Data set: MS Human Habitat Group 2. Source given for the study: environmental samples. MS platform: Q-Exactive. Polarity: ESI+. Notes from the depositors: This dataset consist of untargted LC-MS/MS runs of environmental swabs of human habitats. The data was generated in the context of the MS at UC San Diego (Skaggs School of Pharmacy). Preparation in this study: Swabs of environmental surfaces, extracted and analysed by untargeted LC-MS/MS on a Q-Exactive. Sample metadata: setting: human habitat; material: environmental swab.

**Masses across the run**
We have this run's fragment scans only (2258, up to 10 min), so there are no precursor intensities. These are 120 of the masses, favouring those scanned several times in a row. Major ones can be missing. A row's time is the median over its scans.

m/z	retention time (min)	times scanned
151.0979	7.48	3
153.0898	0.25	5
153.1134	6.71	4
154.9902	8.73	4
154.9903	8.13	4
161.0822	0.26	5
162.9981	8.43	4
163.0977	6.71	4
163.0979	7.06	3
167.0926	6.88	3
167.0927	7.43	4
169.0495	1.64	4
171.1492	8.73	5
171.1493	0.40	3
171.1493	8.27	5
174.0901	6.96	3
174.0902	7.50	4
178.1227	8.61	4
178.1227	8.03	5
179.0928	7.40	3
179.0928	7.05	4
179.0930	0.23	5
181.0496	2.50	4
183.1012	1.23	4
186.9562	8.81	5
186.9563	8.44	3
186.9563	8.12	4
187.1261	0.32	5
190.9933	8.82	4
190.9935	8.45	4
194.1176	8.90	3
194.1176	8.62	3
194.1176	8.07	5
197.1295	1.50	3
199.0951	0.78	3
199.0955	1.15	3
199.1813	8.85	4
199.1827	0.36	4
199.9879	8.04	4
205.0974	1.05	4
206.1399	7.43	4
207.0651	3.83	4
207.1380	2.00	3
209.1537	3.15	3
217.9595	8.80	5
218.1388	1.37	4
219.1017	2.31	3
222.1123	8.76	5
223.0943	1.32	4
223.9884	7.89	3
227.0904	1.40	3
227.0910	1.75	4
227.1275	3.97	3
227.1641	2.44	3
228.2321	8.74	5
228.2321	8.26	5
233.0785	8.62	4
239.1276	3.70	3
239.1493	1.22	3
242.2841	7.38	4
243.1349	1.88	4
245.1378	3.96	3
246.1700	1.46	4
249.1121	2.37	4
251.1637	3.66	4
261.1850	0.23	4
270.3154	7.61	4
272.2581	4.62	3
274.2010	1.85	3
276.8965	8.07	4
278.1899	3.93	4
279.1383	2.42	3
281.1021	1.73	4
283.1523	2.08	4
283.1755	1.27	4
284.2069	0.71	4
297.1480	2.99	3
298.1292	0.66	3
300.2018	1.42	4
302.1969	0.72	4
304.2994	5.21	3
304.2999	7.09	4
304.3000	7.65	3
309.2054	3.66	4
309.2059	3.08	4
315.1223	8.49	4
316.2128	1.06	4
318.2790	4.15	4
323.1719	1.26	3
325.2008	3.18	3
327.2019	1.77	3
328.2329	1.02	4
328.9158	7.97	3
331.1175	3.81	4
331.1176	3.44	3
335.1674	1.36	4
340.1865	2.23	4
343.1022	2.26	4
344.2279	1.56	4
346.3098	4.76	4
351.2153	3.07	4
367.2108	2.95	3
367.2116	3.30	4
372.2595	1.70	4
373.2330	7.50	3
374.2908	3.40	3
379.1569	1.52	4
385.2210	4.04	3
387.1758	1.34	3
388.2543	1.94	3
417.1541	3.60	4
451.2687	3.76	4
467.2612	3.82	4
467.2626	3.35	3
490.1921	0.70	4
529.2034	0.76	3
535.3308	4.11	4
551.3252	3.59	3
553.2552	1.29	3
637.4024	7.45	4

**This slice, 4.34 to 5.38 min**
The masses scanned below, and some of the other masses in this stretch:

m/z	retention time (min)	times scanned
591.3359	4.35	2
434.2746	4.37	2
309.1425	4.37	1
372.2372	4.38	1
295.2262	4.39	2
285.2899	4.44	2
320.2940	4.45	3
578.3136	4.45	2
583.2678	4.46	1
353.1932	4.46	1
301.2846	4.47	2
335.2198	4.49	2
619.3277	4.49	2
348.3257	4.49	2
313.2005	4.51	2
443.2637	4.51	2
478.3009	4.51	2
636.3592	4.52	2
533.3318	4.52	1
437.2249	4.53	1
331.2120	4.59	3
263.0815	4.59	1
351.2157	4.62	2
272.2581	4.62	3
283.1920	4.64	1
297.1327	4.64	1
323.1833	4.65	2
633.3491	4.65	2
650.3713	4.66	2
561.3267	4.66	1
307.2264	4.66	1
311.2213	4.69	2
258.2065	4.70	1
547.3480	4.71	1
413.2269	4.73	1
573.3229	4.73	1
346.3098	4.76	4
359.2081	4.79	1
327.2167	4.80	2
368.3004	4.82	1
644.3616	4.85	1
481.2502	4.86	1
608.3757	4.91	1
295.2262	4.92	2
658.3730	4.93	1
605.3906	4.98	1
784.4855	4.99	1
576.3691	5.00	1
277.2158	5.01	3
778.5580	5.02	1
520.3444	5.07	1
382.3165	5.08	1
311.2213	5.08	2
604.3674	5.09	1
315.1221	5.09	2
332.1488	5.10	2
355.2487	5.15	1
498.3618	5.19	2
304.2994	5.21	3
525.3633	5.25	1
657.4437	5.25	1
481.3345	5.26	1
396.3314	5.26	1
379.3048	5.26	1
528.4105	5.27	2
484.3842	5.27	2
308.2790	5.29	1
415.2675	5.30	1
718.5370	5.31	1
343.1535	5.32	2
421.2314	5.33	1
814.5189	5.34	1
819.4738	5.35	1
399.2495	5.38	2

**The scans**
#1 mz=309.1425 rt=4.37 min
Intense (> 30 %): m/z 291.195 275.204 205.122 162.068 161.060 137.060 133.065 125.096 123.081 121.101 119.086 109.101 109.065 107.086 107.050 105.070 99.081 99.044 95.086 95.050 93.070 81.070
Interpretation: Low-mass fragments fit 121.101 C9H13+, 119.086 C9H11+, 109.101 C8H13+, 109.065 C7H9O+, 107.086 C8H11+, 107.050 C7H7O+, 105.070 C8H9+, 99.081 C6H11O+, 99.044 C5H7O2+, 95.086 C7H11+, 95.050 C6H7O+, 93.070 C7H9+, 81.070 C6H9+.

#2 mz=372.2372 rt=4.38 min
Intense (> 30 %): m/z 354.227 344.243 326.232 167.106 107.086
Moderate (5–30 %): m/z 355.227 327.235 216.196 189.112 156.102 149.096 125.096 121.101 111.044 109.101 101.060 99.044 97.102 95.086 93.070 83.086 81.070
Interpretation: The ion is C19H34NO6+. Confidence 0.99.
Assigned peaks:
  354.227: C19H32NO5+ (loss of H2O)
  344.243: C18H34NO5+ (loss of CO)
  326.232: C18H32NO4+ (loss of CH2O2)
  216.196: C12H26NO2+
  189.112: C9H17O4+
  167.106: C10H15O2+
  156.102: C8H14NO2+
  149.096: C10H13O+
  121.101: C9H13+
  111.044: C6H7O2+
  109.101: C8H13+
  107.086: C8H11+
  101.060: C5H9O2+
  99.044: C5H7O2+
  97.102: C7H13+
  95.086: C7H11+
  93.070: C7H9+
  83.086: C6H11+
  81.070: C6H9+

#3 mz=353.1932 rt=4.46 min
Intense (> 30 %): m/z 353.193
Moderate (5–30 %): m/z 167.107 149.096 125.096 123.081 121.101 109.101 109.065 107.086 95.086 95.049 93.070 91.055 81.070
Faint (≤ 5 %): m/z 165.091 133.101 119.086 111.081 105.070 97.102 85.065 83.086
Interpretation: Likely formula C17H30O6 ([M+Na]+, ion C17H30NaO6+). Confidence 0.91. Likely class: Fatty Acyls. Another ion of the same compound would help confirm this.
Assigned peaks:
  353.193: precursor
  167.107: C10H15O2+
  165.091: C10H13O2+
  149.096: C10H13O+
  133.101: C10H13+
  123.081: C8H11O+
  121.101: C9H13+
  119.086: C9H11+
  111.081: C7H11O+
  109.101: C8H13+
  109.065: C7H9O+
  107.086: C8H11+
  105.070: C8H9+
  97.102: C7H13+
  95.086: C7H11+
  95.049: C6H7O+
  93.070: C7H9+
  91.055: C7H7+
  85.065: C5H9O+
  83.086: C6H11+
  81.070: C6H9+

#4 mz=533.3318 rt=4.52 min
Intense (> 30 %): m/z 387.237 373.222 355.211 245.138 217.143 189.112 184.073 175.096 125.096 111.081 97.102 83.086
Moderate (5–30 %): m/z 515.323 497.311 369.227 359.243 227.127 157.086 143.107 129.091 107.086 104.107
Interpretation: Formula only (level 4): C27H48O10, [M+H]+.
Assigned peaks:
  515.323: C27H47O9+ (loss of H2O)
  497.311: C27H45O8+ (loss of 2 H2O)
  387.237: C20H35O7+
  373.222: C19H33O7+
  369.227: C20H33O6+
  359.243: C19H35O6+
  355.211: C19H31O6+
  245.138: C12H21O5+
  227.127: C12H19O4+
  217.143: C11H21O4+
  189.112: C9H17O4+
  175.096: C8H15O4+
  157.086: C8H13O3+
  143.107: C8H15O2+
  129.091: C7H13O2+
  111.081: C7H11O+
  107.086: C8H11+
  97.102: C7H13+
  83.086: C6H11+

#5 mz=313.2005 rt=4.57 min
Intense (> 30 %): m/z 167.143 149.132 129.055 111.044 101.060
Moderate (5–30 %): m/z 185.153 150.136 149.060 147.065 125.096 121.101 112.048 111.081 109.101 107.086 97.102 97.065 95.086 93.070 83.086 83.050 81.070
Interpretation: The ion is C17H29O5+. Confidence 0.99.
Assigned peaks:
  185.153: C11H21O2+
  167.143: C11H19O+
  149.132: C11H17+
  149.060: C9H9O2+
  147.065: C6H11O4+
  129.055: C6H9O3+
  121.101: C9H13+
  111.081: C7H11O+
  111.044: C6H7O2+
  109.101: C8H13+
  107.086: C8H11+
  101.060: C5H9O2+
  97.102: C7H13+
  97.065: C6H9O+
  95.086: C7H11+
  93.070: C7H9+
  83.086: C6H11+
  83.050: C5H7O+
  81.070: C6H9+

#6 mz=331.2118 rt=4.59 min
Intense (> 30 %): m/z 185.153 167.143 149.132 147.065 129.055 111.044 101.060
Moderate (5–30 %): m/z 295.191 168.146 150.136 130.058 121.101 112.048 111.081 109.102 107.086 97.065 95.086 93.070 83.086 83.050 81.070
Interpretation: Likely formula C17H30O6 ([M+H]+, ion C17H31O6+). Confidence 0.97.
Assigned peaks:
  295.191: C17H27O4+ (loss of 2 H2O)
  185.153: C11H21O2+
  167.143: C11H19O+
  149.132: C11H17+
  147.065: C6H11O4+
  129.055: C6H9O3+
  121.101: C9H13+
  111.081: C7H11O+
  111.044: C6H7O2+
  109.102: C8H13+
  107.086: C8H11+
  101.060: C5H9O2+
  97.065: C6H9O+
  95.086: C7H11+
  93.070: C7H9+
  83.086: C6H11+
  83.050: C5H7O+
  81.070: C6H9+
Chance of each structure for C17H30O6 [M+H]+:
  O=C(O)CCCCCCCCCCOC(=O)CCCCC(=O)O (in silico): 0.08
  CCCCCCCCC(CC(=O)O)OC(=O)CCCCC(=O)O (in silico): 0.03
  not listed: 0.89

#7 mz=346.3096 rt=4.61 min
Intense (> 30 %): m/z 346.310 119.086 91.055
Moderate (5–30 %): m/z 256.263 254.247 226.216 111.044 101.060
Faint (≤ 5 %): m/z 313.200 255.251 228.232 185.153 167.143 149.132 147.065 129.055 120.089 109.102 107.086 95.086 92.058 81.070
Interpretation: The ion is C23H40NO+. Confidence 0.99.
Assigned peaks:
  346.310: precursor
  256.263: C16H34NO+ (loss of C7H6)
  254.247: C16H32NO+ (loss of C7H8)
  228.232: C14H30NO+
  226.216: C14H28NO+
  167.143: C11H19O+
  149.132: C11H17+
  119.086: C9H11+
  95.086: C7H11+
  91.055: C7H7+

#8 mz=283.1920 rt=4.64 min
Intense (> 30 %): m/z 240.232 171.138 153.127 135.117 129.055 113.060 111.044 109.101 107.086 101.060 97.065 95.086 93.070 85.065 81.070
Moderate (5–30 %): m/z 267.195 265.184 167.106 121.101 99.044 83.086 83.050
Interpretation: The ion is C16H27O4+. Confidence 0.99.
Assigned peaks:
  171.138: C10H19O2+
  167.106: C10H15O2+
  153.127: C10H17O+
  135.117: C10H15+
  129.055: C6H9O3+
  121.101: C9H13+
  113.060: C6H9O2+
  111.044: C6H7O2+
  109.101: C8H13+
  107.086: C8H11+
  101.060: C5H9O2+
  99.044: C5H7O2+
  97.065: C6H9O+
  95.086: C7H11+
  93.070: C7H9+
  85.065: C5H9O+
  83.086: C6H11+
  83.050: C5H7O+
  81.070: C6H9+

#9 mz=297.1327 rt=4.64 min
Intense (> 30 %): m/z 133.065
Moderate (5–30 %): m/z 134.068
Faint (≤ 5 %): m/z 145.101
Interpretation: Likely formula C15H20O6 ([M+H]+, ion C15H21O6+). Confidence 0.92.
Assigned peaks:
  145.101: C11H13+
  133.065: C9H9O+

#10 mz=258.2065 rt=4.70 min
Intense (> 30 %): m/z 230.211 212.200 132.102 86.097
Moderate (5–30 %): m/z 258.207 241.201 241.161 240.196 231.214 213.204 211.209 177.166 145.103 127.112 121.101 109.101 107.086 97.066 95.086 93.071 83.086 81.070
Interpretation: Ion formula probably C14H28NO3+. Another ion of the same compound would help confirm this. Confidence 0.67.
Assigned peaks:
  258.207: precursor
  240.196: C14H26NO2+ (loss of H2O)
  230.211: C13H28NO2+ (loss of CO)
  212.200: C13H26NO+ (loss of CH2O2)
  127.112: C8H15O+
  121.101: C9H13+
  109.101: C8H13+
  107.086: C8H11+
  95.086: C7H11+
  83.086: C6H11+
  81.070: C6H9+

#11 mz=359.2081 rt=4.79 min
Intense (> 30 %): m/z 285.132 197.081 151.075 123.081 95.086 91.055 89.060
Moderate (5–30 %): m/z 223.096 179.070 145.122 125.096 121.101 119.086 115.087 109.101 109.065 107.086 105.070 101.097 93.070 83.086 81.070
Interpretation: Likely formula C18H30O7 ([M+H]+, ion C18H31O7+). Confidence 0.89.
Assigned peaks:
  285.132: C14H21O6+ (loss of C4H10O)
  197.081: C10H13O4+
  179.070: C10H11O3+
  151.075: C9H11O2+
  145.122: C8H17O2+
  123.081: C8H11O+
  121.101: C9H13+
  119.086: C9H11+
  109.101: C8H13+
  109.065: C7H9O+
  107.086: C8H11+
  105.070: C8H9+
  101.097: C6H13O+
  95.086: C7H11+
  93.070: C7H9+
  91.055: C7H7+
  89.060: C4H9O2+
  83.086: C6H11+
  81.070: C6H9+

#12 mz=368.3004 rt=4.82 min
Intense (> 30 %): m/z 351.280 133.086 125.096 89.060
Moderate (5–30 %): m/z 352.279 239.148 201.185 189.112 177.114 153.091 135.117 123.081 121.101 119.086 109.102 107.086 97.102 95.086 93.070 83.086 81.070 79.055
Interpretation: Likely formula C18H38O6 ([M+NH4]+, ion C18H42NO6+). Confidence 0.97. Likely class: Organooxygen compounds.
Assigned peaks:
  239.148: C10H23O6+
  201.185: C12H25O2+
  189.112: C9H17O4+
  153.091: C9H13O2+
  135.117: C10H15+
  133.086: C6H13O3+
  123.081: C8H11O+
  121.101: C9H13+
  119.086: C9H11+
  109.102: C8H13+
  107.086: C8H11+
  97.102: C7H13+
  95.086: C7H11+
  93.070: C7H9+
  89.060: C4H9O2+
  83.086: C6H11+
  81.070: C6H9+
  79.055: C6H7+
Chance of each structure for C18H38O6 [M+NH4]+:
  3,6,9,12,15-Pentaoxatricosan-1-ol, CCCCCCCCOCCOCCOCCOCCOCCO: 0.36
  not listed: 0.64

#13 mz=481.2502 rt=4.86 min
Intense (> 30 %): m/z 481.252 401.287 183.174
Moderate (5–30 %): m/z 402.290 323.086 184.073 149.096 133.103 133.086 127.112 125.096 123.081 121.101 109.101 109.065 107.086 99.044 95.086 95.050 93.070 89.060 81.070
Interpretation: Low-mass fragments fit 127.112 C8H15O+, 123.081 C8H11O+, 121.101 C9H13+, 109.101 C8H13+, 109.065 C7H9O+, 107.086 C8H11+, 99.044 C5H7O2+, 95.086 C7H11+, 95.050 C6H7O+, 93.070 C7H9+, 89.060 C4H9O2+, 81.070 C6H9+.

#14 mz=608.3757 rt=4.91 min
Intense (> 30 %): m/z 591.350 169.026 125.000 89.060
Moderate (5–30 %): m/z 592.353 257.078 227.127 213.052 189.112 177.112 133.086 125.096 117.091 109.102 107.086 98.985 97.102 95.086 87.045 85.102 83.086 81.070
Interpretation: Likely formula C26H55O12P ([M+NH4]+, ion C26H59NO12P+). Confidence 0.97. Likely class: Organic phosphoric acids and derivatives.
Assigned peaks:
  591.350: C26H56O12P+ (loss of NH3)
  257.078: C8H18O7P+
  227.127: C12H19O4+
  213.052: C6H14O6P+
  189.112: C9H17O4+
  177.112: C8H17O4+
  169.026: C4H10O5P+
  133.086: C6H13O3+
  125.000: C2H6O4P+
  117.091: C6H13O2+
  109.102: C8H13+
  107.086: C8H11+
  98.985: H4O4P+
  97.102: C7H13+
  95.086: C7H11+
  89.060: C4H9O2+
  87.045: C4H7O2+
  85.102: C6H13+
  83.086: C6H11+
  81.070: C6H9+
Chance of each structure for C26H55O12P [M+NH4]+:
  CCCCCCCCCCOCCOCCOCCOCCOCCOCCOCCOCCOP(=O)(O)O (in silico): 0.13
  not listed: 0.87

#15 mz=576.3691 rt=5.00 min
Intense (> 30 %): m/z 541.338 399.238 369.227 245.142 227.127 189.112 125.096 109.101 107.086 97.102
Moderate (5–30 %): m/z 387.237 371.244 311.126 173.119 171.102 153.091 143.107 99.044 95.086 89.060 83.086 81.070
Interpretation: Low-mass fragments fit 109.101 C8H13+, 107.086 C8H11+, 99.044 C5H7O2+, 97.102 C7H13+, 95.086 C7H11+, 89.060 C4H9O2+, 83.086 C6H11+, 81.070 C6H9+. Often a marker: 89.060 (polyethylene glycol unit); isomers are possible.

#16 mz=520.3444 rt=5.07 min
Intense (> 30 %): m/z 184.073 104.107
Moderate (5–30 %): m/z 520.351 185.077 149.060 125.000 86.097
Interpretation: Low-mass fragments fit 104.107 C5H14NO+, 86.097 C5H12N+. Often a marker: 104.107 (choline); isomers are possible.

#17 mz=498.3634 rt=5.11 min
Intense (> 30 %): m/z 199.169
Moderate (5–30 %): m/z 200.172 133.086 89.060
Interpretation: Likely CCCCCCCCCC(=O)OCCOCCOCCOCCOCCOCCOCCO (C24H48O9, [M+NH4]+). Confidence 0.71. Likely class: Fatty Acyls.
Assigned peaks:
  199.169: C12H23O2+
  133.086: C6H13O3+
  89.060: C4H9O2+
Chance of each structure for C24H48O9 [M+NH4]+:
  CCCCCCCCCC(=O)OCCOCCOCCOCCOCCOCCOCCO: 0.71
  not listed: 0.29

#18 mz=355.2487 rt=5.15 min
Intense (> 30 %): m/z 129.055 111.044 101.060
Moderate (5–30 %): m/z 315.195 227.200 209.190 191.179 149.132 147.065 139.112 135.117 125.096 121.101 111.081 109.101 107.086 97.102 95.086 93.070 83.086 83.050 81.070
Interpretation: The ion is C20H35O5+. Confidence 0.98.
Assigned peaks:
  227.200: C14H27O2+
  209.190: C14H25O+
  191.179: C14H23+
  149.132: C11H17+
  147.065: C6H11O4+
  139.112: C9H15O+
  135.117: C10H15+
  129.055: C6H9O3+
  121.101: C9H13+
  111.081: C7H11O+
  111.044: C6H7O2+
  109.101: C8H13+
  107.086: C8H11+
  101.060: C5H9O2+
  97.102: C7H13+
  95.086: C7H11+
  93.070: C7H9+
  83.086: C6H11+
  83.050: C5H7O+
  81.070: C6H9+

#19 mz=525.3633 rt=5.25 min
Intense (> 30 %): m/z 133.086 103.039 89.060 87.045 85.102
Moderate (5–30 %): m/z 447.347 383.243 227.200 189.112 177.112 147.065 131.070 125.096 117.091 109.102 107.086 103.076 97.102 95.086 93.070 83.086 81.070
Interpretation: Ion formula probably C26H53O10+. Another ion of the same compound would help confirm this. Confidence 0.54.
Assigned peaks:
  227.200: C14H27O2+
  189.112: C9H17O4+
  177.112: C8H17O4+
  147.065: C6H11O4+
  133.086: C6H13O3+
  131.070: C6H11O3+
  117.091: C6H13O2+
  109.102: C8H13+
  107.086: C8H11+
  103.076: C5H11O2+
  103.039: C4H7O3+
  97.102: C7H13+
  95.086: C7H11+
  93.070: C7H9+
  89.060: C4H9O2+
  87.045: C4H7O2+
  85.102: C6H13+
  83.086: C6H11+
  81.070: C6H9+

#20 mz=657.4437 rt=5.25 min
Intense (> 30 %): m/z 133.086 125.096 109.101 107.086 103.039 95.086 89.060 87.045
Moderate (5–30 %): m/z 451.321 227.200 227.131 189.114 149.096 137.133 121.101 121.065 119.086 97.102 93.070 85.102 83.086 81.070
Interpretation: Ion formula probably C32H65O13+. Another ion of the same compound would help confirm this. Confidence 0.67.
Assigned peaks:
  227.200: C14H27O2+
  149.096: C10H13O+
  137.133: C10H17+
  133.086: C6H13O3+
  121.101: C9H13+
  121.065: C8H9O+
  119.086: C9H11+
  109.101: C8H13+
  107.086: C8H11+
  103.039: C4H7O3+
  97.102: C7H13+
  95.086: C7H11+
  93.070: C7H9+
  89.060: C4H9O2+
  87.045: C4H7O2+
  85.102: C6H13+
  83.086: C6H11+
  81.070: C6H9+

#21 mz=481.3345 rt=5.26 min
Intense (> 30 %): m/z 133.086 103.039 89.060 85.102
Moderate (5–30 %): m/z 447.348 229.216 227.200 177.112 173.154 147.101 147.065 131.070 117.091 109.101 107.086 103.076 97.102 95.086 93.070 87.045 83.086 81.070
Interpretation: Appears at about the same time as scan 17, and the two masses fit one molecule, C24H48O9, as [M+NH4]+ there and [M+H]+ here. Going by this scan only: Candidate ion formulas, none certain: C24H49O9+ 0.11. Low-mass fragments fit 131.070 C6H11O3+, 117.091 C6H13O2+, 109.101 C8H13+, 107.086 C8H11+, 103.076 C5H11O2+, 103.039 C4H7O3+, 97.102 C7H13+, 95.086 C7H11+, 93.070 C7H9+, 89.060 C4H9O2+, 87.045 C4H7O2+, 85.102 C6H13+, 83.086 C6H11+, 81.070 C6H9+. Often a marker: 89.060 (polyethylene glycol unit); isomers are possible.

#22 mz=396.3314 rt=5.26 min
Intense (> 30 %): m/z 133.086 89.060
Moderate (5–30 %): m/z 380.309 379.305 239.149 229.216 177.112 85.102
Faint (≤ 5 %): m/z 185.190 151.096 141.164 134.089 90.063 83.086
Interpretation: Tentatively 2-[2-[2-[2-(2-decoxyethoxy)ethoxy]ethoxy]ethoxy]ethanol, CCCCCCCCCCOCCOCCOCCOCCOCCO or a related isomer (C20H42O6, [M+NH4]+). Confidence 0.52. Likely class: Organooxygen compounds.
Assigned peaks:
  379.305: C20H43O6+ (loss of NH3)
  239.149: C10H23O6+
  177.112: C8H17O4+
  133.086: C6H13O3+
  89.060: C4H9O2+
  85.102: C6H13+
Chance of each structure for C20H42O6 [M+NH4]+:
  2-[2-[2-[2-(2-decoxyethoxy)ethoxy]ethoxy]ethoxy]ethanol, CCCCCCCCCCOCCOCCOCCOCCOCCO: 0.40
  CCCCC(C)CCCCOCCOCCOCCOCCOCCO: 0.06
  CCCCCCC(C)CCOCCOCCOCCOCCOCCO: 0.05
  CC(C)CCCCCCCOCCOCCOCCOCCOCCO: 0.04
  CCCCCC(C)CCCOCCOCCOCCOCCOCCO: 0.04
  not listed: 0.41

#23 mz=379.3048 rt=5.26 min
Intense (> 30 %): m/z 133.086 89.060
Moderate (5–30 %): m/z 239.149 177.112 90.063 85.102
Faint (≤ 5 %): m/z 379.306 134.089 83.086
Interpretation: Appears at about the same time as scan 22, and together they fit one molecule, C20H42O6, as [M+NH4]+ there and [M+H]+ here. That would make the ion C20H43O6+.
Assigned peaks:
  379.306: precursor
  239.149: C10H23O6+
  177.112: C8H17O4+
  133.086: C6H13O3+
  89.060: C4H9O2+
  85.102: C6H13+

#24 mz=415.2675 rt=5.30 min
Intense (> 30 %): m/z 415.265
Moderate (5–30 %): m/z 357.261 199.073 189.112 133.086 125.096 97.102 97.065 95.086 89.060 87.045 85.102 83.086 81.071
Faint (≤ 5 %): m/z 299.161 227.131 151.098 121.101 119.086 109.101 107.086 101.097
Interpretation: Tentatively 2-[2-[2-[2-(2-decoxyethoxy)ethoxy]ethoxy]ethoxy]acetic acid, CCCCCCCCCCOCCOCCOCCOCCOCC(=O)O or a related isomer (C20H40O7, [M+Na]+). Confidence 0.57. Likely class: Carboxylic acids and derivatives. Another ion of the same compound would help confirm this.
Assigned peaks:
  415.265: precursor
  357.261: C18H38NaO5+ (loss of C2H2O2)
  189.112: C9H17O4+
  133.086: C6H13O3+
  121.101: C9H13+
  119.086: C9H11+
  109.101: C8H13+
  107.086: C8H11+
  101.097: C6H13O+
  97.102: C7H13+
  97.065: C6H9O+
  95.086: C7H11+
  89.060: C4H9O2+
  87.045: C4H7O2+
  85.102: C6H13+
  83.086: C6H11+
  81.071: C6H9+

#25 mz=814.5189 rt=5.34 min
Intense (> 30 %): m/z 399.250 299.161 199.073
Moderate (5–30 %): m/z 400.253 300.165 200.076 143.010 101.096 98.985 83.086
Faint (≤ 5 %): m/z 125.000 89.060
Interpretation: Likely Tri(butoxyethyl)phosphate, CCCCOCCOP(=O)(OCCOCCCC)OCCOCCCC (C18H39O7P, [2M+NH4]+). Confidence 0.84. Likely class: Organic phosphoric acids and derivatives. Another ion of the same compound would help confirm this.
Assigned peaks:
  399.250: C18H40O7P+
  299.161: C12H28O6P+
  199.073: C6H16O5P+
  143.010: C2H8O5P+
  101.096: C6H13O+
  98.985: H4O4P+
  83.086: C6H11+

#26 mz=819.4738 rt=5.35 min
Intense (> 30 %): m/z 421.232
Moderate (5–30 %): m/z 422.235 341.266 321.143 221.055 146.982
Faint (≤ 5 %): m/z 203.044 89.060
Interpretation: Elutes with scan 25, and together they fit one molecule, C18H39O7P, as [2M+NH4]+ there and [2M+Na]+ here. That would make the ion C36H78NaO14P2+.
Assigned peaks:
  421.232: C18H39NaO7P+
  341.266: C18H38NaO4+
  321.143: C12H27NaO6P+
  221.055: C6H15NaO5P+

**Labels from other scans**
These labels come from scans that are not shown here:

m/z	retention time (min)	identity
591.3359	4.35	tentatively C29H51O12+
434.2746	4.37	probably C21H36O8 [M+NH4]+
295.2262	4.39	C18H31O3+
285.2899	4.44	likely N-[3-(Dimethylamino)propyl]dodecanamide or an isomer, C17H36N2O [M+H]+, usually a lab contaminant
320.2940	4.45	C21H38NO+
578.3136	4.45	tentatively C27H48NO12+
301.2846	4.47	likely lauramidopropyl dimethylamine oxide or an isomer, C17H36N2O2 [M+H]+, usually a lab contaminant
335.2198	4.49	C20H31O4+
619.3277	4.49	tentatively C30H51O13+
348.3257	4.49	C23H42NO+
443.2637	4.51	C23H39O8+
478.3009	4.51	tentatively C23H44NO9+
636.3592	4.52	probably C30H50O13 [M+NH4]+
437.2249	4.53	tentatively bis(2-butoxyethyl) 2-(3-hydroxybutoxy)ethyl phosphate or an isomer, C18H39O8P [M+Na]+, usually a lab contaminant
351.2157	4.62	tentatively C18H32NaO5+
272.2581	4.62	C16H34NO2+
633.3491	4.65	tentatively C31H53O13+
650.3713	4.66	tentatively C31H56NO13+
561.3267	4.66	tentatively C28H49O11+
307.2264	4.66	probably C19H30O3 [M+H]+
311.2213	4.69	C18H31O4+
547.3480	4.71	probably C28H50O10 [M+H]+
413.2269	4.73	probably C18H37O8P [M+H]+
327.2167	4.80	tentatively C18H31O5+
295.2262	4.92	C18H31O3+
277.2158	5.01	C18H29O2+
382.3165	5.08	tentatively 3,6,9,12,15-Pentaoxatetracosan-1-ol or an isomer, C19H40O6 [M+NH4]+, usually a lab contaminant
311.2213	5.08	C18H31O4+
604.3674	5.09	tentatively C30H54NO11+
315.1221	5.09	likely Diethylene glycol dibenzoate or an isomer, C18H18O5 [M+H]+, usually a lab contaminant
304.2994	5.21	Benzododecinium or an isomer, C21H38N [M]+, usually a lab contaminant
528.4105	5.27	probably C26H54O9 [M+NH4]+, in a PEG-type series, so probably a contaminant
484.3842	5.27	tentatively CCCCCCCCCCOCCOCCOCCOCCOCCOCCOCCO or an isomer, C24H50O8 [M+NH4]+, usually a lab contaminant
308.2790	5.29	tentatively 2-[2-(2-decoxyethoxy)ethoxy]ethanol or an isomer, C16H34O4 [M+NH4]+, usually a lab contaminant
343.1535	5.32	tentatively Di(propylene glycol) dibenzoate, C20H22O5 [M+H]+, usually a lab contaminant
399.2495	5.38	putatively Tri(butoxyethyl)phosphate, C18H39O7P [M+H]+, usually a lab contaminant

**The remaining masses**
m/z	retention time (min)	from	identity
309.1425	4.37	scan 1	no label
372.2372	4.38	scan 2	C19H34NO6+
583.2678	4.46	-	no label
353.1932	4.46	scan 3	probably C17H30O6 [M+Na]+
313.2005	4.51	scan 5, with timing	probably [M+H-H2O]+ of the molecule that gives 331.2120 (C17H30O6)
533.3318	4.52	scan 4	probably C27H48O10 [M+H]+
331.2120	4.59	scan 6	probably C17H30O6 [M+H]+
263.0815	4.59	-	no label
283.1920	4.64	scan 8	C16H27O4+
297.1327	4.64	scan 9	probably C15H20O6 [M+H]+
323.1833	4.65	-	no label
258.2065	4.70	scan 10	tentatively C14H28NO3+
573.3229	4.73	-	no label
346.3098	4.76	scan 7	C23H40NO+
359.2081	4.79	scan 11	probably C18H30O7 [M+H]+
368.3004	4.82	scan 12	probably C18H38O6 [M+NH4]+
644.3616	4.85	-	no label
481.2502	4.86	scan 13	no label
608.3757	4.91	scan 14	probably C26H55O12P [M+NH4]+
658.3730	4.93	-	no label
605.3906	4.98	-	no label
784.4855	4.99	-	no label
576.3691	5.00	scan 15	no label
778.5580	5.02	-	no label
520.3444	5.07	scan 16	no label
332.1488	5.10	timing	probably [M+NH4]+ of the molecule that gives 315.1221 (likely Diethylene glycol dibenzoate or an isomer), usually a lab contaminant
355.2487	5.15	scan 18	C20H35O5+
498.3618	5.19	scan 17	likely CCCCCCCCCC(=O)OCCOCCOCCOCCOCCOCCOCCO, C24H48O9 [M+NH4]+, usually a lab contaminant
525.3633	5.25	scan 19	tentatively C26H53O10+
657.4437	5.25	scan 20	tentatively C32H65O13+
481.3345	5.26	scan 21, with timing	probably [M+H]+ of the molecule that gives 498.3618 (likely CCCCCCCCCC(=O)OCCOCCOCCOCCOCCOCCOCCO), usually a lab contaminant
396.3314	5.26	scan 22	tentatively 2-[2-[2-[2-(2-decoxyethoxy)ethoxy]ethoxy]ethoxy]ethanol or an isomer, C20H42O6 [M+NH4]+, usually a lab contaminant
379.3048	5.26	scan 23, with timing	probably [M+H]+ of the molecule that gives 396.3314 (C20H42O6), usually a lab contaminant
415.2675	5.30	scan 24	tentatively 2-[2-[2-[2-(2-decoxyethoxy)ethoxy]ethoxy]ethoxy]acetic acid or an isomer, C20H40O7 [M+Na]+, usually a lab contaminant
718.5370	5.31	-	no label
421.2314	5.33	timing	probably [M+Na]+ of the molecule that gives 399.2495 (putatively Tri(butoxyethyl)phosphate), usually a lab contaminant
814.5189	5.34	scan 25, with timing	probably [2M+NH4]+ of the molecule that gives 399.2495 (putatively Tri(butoxyethyl)phosphate), usually a lab contaminant
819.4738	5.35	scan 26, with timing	probably [2M+Na]+ of the molecule that gives 399.2495 (putatively Tri(butoxyethyl)phosphate), usually a lab contaminant

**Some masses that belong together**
- At 4.59 min, 2 masses probably come from one molecule, C17H30O6: 331.2120 [M+H]+ and 313.2005 [M+H-H2O]+.
- At 5.09 min, 2 masses probably come from one molecule, likely Diethylene glycol dibenzoate or an isomer (C18H18O5), usually a lab contaminant: 315.1221 [M+H]+ and 332.1488 [M+NH4]+.
- At 5.19 min, 2 masses probably come from one molecule, likely CCCCCCCCCC(=O)OCCOCCOCCOCCOCCOCCOCCO (C24H48O9), usually a lab contaminant: 498.3618 [M+NH4]+ and 481.3345 [M+H]+.
- At 5.26 min, 2 masses probably come from one molecule, tentatively 2-[2-[2-[2-(2-decoxyethoxy)ethoxy]ethoxy]ethoxy]ethanol or an isomer (C20H42O6), usually a lab contaminant: 396.3314 [M+NH4]+ and 379.3048 [M+H]+.
- At 5.38 min, 4 masses probably come from one molecule, putatively Tri(butoxyethyl)phosphate (C18H39O7P), usually a lab contaminant: 399.2495 [M+H]+, 421.2314 [M+Na]+, 819.4738 [2M+Na]+ and 814.5189 [2M+NH4]+.